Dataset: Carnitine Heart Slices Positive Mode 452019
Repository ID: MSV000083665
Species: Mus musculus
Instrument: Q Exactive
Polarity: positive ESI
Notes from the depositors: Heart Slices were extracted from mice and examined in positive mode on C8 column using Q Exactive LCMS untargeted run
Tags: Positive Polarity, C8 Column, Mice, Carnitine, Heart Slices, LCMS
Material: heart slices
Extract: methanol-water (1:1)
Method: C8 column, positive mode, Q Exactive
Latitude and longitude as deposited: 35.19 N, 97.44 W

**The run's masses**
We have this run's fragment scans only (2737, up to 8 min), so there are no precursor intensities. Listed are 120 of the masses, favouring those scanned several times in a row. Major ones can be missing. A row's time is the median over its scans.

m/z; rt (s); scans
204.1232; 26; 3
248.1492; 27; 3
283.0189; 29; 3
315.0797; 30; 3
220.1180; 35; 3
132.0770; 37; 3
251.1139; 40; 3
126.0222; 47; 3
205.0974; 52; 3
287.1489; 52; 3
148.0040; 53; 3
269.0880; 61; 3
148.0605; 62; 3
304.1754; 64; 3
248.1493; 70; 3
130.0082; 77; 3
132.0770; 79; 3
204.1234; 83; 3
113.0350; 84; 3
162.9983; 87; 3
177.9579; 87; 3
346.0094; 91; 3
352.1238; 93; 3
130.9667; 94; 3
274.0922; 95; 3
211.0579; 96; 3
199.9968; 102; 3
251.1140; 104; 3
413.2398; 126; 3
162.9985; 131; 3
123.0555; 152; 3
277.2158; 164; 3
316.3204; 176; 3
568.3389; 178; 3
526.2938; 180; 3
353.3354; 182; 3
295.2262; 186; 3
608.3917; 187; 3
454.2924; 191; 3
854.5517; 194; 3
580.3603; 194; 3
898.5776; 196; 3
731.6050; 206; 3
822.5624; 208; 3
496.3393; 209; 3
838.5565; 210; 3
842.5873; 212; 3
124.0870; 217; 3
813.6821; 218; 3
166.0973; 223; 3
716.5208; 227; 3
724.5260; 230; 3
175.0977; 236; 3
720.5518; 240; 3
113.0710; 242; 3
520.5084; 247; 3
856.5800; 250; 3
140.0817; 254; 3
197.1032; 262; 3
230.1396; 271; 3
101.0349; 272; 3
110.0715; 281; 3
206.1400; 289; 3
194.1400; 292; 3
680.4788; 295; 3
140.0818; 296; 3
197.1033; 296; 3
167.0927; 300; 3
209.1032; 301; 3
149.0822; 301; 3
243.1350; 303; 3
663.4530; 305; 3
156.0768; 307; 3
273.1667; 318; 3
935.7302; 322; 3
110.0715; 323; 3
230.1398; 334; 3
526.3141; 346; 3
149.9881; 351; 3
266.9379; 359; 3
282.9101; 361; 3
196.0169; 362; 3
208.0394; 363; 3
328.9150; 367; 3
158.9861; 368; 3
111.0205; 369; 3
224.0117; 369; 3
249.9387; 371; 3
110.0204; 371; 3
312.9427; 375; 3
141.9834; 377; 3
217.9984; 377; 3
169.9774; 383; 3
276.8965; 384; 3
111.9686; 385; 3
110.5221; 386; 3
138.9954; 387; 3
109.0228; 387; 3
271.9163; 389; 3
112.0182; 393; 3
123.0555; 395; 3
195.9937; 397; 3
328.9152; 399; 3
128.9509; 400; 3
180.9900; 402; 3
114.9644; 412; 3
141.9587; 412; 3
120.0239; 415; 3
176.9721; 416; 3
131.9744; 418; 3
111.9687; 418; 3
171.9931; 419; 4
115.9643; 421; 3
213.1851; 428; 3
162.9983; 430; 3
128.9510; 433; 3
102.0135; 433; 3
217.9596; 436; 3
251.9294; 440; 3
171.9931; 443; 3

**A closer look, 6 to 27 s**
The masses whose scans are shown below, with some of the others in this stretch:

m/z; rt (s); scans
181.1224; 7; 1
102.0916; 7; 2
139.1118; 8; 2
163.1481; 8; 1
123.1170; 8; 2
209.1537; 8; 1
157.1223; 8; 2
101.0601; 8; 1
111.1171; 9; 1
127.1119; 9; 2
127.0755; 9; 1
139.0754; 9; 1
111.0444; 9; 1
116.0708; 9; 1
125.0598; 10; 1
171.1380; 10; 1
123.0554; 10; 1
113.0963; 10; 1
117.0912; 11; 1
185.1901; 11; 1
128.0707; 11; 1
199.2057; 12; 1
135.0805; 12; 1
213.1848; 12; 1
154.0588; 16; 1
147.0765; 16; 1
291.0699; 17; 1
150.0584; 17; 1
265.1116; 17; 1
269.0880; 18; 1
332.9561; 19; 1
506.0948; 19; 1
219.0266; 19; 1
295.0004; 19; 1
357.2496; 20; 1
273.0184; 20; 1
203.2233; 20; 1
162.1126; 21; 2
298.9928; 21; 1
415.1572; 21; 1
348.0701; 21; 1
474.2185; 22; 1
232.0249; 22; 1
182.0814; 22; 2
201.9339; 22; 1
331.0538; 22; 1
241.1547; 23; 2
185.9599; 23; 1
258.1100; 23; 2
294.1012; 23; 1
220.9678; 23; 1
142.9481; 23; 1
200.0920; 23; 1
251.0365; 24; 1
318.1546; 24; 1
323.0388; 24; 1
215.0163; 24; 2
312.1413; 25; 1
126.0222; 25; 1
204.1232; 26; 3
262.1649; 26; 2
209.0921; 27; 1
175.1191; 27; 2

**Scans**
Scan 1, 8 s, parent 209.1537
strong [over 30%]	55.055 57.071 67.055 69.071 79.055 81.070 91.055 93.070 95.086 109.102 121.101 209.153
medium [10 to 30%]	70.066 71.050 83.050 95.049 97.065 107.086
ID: Small ions: 121.101 C9H13+, 109.102 C8H13+, 107.086 C8H11+, 97.065 C6H9O+, 95.086 C7H11+, 95.049 C6H7O+, 93.070 C7H9+, 91.055 C7H7+, 83.050 C5H7O+, 81.070 C6H9+, 79.055 C6H7+, 71.050 C4H7O+, 69.071 C5H9+, 67.055 C5H7+, 57.071 C4H9+, 55.055 C4H7+. Commonly read as 91.055 (benzyl or tropylium), though other structures fit. No confident formula. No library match.

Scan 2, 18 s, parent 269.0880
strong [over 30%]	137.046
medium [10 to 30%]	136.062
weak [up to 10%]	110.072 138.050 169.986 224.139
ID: [M+H]+ of C10H12N4O5, probably Inosine, O=c1nc[nH]c2c1ncn2C1OC(CO)C(O)C1O.
Structure candidates for C10H12N4O5 [M+H]+, most likely first:
Inosine, O=c1nc[nH]c2c1ncn2C1OC(CO)C(O)C1O (0.90)
something else (0.10)
Assigned peaks:
137.046 C5H5N4O+ loss of C5H8O4
110.072 C5H8N3+ loss of C5H5NO5

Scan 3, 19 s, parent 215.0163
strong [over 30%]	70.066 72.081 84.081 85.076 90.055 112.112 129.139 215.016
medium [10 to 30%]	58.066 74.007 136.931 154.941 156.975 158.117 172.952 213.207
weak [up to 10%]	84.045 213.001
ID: No confident formula. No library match.

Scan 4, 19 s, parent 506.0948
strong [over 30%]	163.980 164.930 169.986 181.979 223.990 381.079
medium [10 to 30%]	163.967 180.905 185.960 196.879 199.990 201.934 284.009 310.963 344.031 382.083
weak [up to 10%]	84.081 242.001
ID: Small ions: 84.081 C5H10N+. No confident formula. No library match.

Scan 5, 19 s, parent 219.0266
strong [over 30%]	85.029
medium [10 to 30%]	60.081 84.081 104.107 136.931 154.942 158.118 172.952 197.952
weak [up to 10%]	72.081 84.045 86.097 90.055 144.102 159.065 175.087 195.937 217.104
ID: Small ions: 85.029 C4H5O2+, 84.045 C4H6NO+. Commonly read as 85.029 (the acylcarnitine marker), though other structures fit. No confident formula. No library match.

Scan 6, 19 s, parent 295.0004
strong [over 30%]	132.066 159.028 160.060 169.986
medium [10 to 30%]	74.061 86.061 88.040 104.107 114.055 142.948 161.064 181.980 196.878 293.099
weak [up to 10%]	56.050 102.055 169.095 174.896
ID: Small ions: 88.040 C3H6NO2+, 86.061 C4H8NO+, 74.061 C3H8NO+, 56.050 C3H6N+. No confident formula. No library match.

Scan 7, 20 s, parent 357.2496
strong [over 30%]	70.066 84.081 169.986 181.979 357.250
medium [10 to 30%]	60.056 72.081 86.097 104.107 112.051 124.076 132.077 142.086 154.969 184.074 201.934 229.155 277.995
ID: Small ions: 112.051 C4H6N3O+, 104.107 C5H14NO+, 86.097 C5H12N+, 84.081 C5H10N+, 72.081 C4H10N+, 70.066 C4H8N+. Commonly read as 104.107 (choline), 84.081 (lysine or pipecolate immonium), 70.066 (proline immonium), though other structures fit. No confident formula. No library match.

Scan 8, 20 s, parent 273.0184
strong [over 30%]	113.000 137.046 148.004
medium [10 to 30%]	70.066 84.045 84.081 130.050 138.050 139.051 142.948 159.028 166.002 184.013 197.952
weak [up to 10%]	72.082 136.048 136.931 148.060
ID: Composition C4H14N2NaO6S2+; not identified further. Another ion of the same compound would help confirm this.

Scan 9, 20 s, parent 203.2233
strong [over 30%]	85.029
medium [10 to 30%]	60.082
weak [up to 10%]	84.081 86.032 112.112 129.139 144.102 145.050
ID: Composition C10H27N4+; not identified further. Some main peaks are unassigned, so the spectrum may be mixed.

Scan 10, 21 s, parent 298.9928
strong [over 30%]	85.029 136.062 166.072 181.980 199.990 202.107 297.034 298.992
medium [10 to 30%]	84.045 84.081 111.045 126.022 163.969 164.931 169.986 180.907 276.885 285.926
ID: Small ions: 85.029 C4H5O2+, 84.081 C5H10N+, 84.045 C4H6NO+. Commonly read as 84.081 (lysine or pipecolate immonium), though other structures fit. No confident formula. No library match.

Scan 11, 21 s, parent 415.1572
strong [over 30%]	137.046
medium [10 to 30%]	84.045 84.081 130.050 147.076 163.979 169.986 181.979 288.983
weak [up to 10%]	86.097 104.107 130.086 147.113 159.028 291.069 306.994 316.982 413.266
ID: Small ions: 147.113 C6H15N2O2+, 147.076 C5H11N2O3+, 130.050 C5H8NO3+, 84.081 C5H10N+, 84.045 C4H6NO+. Commonly read as 84.045 (glutamate or glutamine fragment), though other structures fit. Candidate ion formulas, none certain: C15H23N6O8+, score 0.11. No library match.

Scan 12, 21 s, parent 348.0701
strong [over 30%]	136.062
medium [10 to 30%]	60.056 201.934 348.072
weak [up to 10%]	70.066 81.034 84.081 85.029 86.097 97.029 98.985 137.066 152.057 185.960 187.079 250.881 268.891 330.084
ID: Likely 3'-AMP, Nc1ncnc2c1ncn2C1OC(CO)C(OP(=O)(O)O)C1O or a close isomer (C10H14N5O7P, [M+H]+). Class: Purine nucleotides.
Assigned peaks:
348.072 precursor
136.062 C5H6N5+
85.029 C4H5O2+
81.034 C5H5O+

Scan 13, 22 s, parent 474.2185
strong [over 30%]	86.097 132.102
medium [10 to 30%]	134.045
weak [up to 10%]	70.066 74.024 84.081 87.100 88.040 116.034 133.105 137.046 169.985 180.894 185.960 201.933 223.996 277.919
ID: Small ions: 88.040 C3H6NO2+, 86.097 C5H12N+, 74.024 C2H4NO2+. No confident formula. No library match.

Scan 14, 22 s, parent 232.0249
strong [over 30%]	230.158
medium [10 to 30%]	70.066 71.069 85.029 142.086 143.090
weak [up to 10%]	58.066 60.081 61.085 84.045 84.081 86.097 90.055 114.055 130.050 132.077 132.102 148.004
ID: No confident formula. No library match.

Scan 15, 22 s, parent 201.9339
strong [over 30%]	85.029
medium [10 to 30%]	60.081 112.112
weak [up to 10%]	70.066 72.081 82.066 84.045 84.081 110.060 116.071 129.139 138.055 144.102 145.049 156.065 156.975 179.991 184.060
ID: No confident formula. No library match.

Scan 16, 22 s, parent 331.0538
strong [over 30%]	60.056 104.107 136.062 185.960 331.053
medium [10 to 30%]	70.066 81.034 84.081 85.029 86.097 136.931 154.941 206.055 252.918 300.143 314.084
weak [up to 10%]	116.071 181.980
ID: [M+K]+ of C10H16N2O8, probably EDTA, O=C(O)CN(CCN(CC(=O)O)CC(=O)O)CC(=O)O. Another ion of the same compound would help confirm this.
Assigned peaks:
331.053 precursor
136.062 C4H10NO4+ loss of C6H6KNO4
116.071 C5H10NO2+
104.107 C5H14NO+
86.097 C5H12N+
85.029 C4H5O2+
84.081 C5H10N+
81.034 C5H5O+
70.066 C4H8N+

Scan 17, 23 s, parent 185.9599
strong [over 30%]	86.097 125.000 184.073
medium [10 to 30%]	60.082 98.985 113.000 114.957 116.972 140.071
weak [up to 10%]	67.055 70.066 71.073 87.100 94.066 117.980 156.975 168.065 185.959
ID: Likely inorganic or metal-containing ion. A better scan would help confirm this.

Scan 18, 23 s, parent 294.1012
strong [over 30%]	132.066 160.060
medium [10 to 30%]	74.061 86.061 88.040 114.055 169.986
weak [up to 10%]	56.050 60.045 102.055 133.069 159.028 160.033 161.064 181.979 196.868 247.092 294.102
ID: [M+H]+ of C10H16N2O8, probably EDTA, O=C(O)CN(CCN(CC(=O)O)CC(=O)O)CC(=O)O. The selected precursor is its M+1 isotope peak.

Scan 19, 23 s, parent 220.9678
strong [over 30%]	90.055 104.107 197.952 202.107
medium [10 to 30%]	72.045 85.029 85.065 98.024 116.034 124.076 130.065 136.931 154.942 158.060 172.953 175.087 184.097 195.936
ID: Likely iron adduct ion: FeC4H9N2O3S+.

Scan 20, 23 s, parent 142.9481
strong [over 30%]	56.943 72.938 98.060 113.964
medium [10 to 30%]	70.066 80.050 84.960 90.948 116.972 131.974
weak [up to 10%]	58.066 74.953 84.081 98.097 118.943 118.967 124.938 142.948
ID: Likely iron adduct ion: FeC3H5NS+.

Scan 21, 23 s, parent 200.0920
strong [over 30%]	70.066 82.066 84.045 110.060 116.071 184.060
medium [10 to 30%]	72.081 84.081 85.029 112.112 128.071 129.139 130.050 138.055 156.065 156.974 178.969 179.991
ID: Ion formula probably C9H14NO4+.
Assigned peaks:
184.060 C8H10NO4+ loss of CH4
156.065 C7H10NO3+ loss of C2H4O
138.055 C7H8NO2+ loss of C2H6O2
130.050 C5H8NO3+ loss of C4H6O
128.071 C6H10NO2+ loss of C3H4O2
116.071 C5H10NO2+ loss of C4H4O2
112.112 C7H14N+ loss of C2O4
110.060 C6H8NO+ loss of C3H6O3
85.029 C4H5O2+ loss of C5H9NO2
84.081 C5H10N+ loss of C4H4O4
84.045 C4H6NO+ loss of C5H8O3
82.066 C5H8N+ loss of C4H6O4
72.081 C4H10N+ loss of C5H4O4
70.066 C4H8N+ loss of C5H6O4

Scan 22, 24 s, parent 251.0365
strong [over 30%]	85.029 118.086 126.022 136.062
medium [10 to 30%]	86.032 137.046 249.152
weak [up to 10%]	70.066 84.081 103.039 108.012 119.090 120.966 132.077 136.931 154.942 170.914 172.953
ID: [2M+H]+ of C2H7NO3S, probably Taurine, NCCS(=O)(=O)O. Another ion of the same compound would help confirm this.
Assigned peaks:
136.062 C4H10NO4+
126.022 C2H8NO3S+ loss of C2H7NO3S
108.012 C2H6NO2S+
85.029 C4H5O2+

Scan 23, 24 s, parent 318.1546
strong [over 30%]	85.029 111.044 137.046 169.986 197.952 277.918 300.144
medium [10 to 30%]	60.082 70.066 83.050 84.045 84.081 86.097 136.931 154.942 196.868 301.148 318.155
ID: Tentatively the lipid CAR 7:2;O3 (C14H23NO7, [M+H]+).
Assigned peaks:
318.155 precursor
300.144 C14H22NO6+ loss of H2O
137.046 C4H9O5+ loss of C10H15NO2
111.044 C6H7O2+
86.097 C5H12N+
85.029 C4H5O2+
84.081 C5H10N+
84.045 C4H6NO+
83.050 C5H7O+
70.066 C4H8N+
60.082 C3H10N+

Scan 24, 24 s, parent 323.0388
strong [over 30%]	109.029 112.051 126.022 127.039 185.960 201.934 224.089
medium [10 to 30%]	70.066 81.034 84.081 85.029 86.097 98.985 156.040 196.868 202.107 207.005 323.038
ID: Small ions: 112.051 C4H6N3O+, 109.029 C6H5O2+, 86.097 C5H12N+, 85.029 C4H5O2+, 84.081 C5H10N+, 81.034 C5H5O+, 70.066 C4H8N+. Commonly read as 86.097 (leucine or isoleucine immonium), 70.066 (proline immonium), though other structures fit. No confident formula. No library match.

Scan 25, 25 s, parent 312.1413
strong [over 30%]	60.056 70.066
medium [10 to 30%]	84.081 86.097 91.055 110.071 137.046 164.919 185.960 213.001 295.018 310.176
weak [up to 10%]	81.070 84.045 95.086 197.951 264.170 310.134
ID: Small ions: 110.071 C5H8N3+, 95.086 C7H11+, 91.055 C7H7+, 86.097 C5H12N+, 84.081 C5H10N+, 84.045 C4H6NO+, 81.070 C6H9+, 70.066 C4H8N+. Commonly read as 110.071 (histidine immonium), 91.055 (benzyl or tropylium), 84.081 (lysine or pipecolate immonium), though other structures fit. No confident formula. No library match.

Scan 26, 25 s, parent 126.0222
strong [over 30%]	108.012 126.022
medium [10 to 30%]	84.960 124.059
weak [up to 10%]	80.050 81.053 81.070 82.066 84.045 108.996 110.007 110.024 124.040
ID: Elutes with scan 22, and the two masses fit one molecule, C2H7NO3S, as [2M+H]+ there and [M+H]+ here. [M+H]+ of C2H7NO3S: Taurine, NCCS(=O)(=O)O.
Structure candidates for C2H7NO3S [M+H]+, most likely first:
Taurine, NCCS(=O)(=O)O (0.92)
something else (0.08)
Assigned peaks:
126.022 precursor
108.996 C2H5O3S+ loss of NH3
108.012 C2H6NO2S+ loss of H2O

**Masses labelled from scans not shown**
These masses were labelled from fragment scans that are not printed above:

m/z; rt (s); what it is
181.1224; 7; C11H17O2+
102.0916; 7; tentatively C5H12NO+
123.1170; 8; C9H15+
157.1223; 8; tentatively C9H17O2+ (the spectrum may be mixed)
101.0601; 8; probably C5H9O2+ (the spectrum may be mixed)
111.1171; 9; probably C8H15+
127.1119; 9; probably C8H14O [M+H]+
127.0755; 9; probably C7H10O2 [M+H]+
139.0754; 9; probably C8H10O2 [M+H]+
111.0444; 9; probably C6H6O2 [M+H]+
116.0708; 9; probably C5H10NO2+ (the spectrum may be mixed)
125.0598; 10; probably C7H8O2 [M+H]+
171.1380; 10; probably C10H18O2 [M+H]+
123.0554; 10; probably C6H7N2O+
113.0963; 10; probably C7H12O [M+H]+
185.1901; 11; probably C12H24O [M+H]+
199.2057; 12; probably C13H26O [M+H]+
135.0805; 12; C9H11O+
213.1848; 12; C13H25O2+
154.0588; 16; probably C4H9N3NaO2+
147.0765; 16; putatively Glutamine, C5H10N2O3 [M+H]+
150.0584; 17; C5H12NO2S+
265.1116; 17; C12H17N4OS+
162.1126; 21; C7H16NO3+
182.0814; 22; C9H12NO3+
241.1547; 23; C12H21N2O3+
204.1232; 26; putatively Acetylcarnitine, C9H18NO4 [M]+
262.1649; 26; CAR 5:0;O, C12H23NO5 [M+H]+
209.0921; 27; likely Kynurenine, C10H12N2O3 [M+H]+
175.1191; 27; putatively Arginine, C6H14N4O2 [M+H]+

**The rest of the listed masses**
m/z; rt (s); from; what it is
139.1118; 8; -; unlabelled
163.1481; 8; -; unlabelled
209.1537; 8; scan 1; unlabelled
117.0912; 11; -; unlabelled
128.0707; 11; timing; probably [M+NH4]+ of the molecule that gives 111.0444 (C6H6O2)
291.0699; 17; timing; probably [M+Na]+ of the molecule that gives 269.0880 (likely Inosine)
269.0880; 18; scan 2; likely Inosine, C10H12N4O5 [M+H]+
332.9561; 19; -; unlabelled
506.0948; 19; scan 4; unlabelled
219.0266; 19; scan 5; unlabelled
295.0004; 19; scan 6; unlabelled
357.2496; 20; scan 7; unlabelled
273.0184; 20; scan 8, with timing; probably [2M+Na]+ of the molecule that gives 126.0222 (Taurine)
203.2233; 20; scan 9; probably C10H27N4+ (the spectrum may be mixed)
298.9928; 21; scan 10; unlabelled
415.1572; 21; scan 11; unlabelled
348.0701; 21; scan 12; likely 3'-AMP or an isomer, C10H14N5O7P [M+H]+
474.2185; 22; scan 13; unlabelled
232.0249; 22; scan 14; unlabelled
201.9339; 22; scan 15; unlabelled
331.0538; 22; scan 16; likely EDTA, C10H16N2O8 [M+K]+, usually a lab contaminant
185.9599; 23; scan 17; probably an inorganic or metal-containing ion
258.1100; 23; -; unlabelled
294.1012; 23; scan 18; perhaps an isotope peak of C10H17N2O8+
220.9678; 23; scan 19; probably an iron adduct ion
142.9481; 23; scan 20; probably an iron adduct ion
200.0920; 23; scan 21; tentatively C9H14NO4+
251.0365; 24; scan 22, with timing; probably [2M+H]+ of the molecule that gives 126.0222 (Taurine)
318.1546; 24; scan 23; tentatively CAR 7:2;O3, C14H23NO7 [M+H]+
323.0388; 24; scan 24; unlabelled
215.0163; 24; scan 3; unlabelled
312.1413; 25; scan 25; unlabelled
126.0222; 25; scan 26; Taurine, C2H7NO3S [M+H]+

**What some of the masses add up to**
- At 9 s, 2 masses probably come from one molecule, C6H6O2: 111.0444 [M+H]+ and 128.0707 [M+NH4]+.
- At 18 s, 2 masses probably come from one molecule, likely Inosine (C10H12N4O5): 269.0880 [M+H]+ and 291.0699 [M+Na]+.
- At 25 s, 3 masses probably come from one molecule, Taurine (C2H7NO3S): 126.0222 [M+H]+, 251.0365 [2M+H]+ and 273.0184 [2M+Na]+.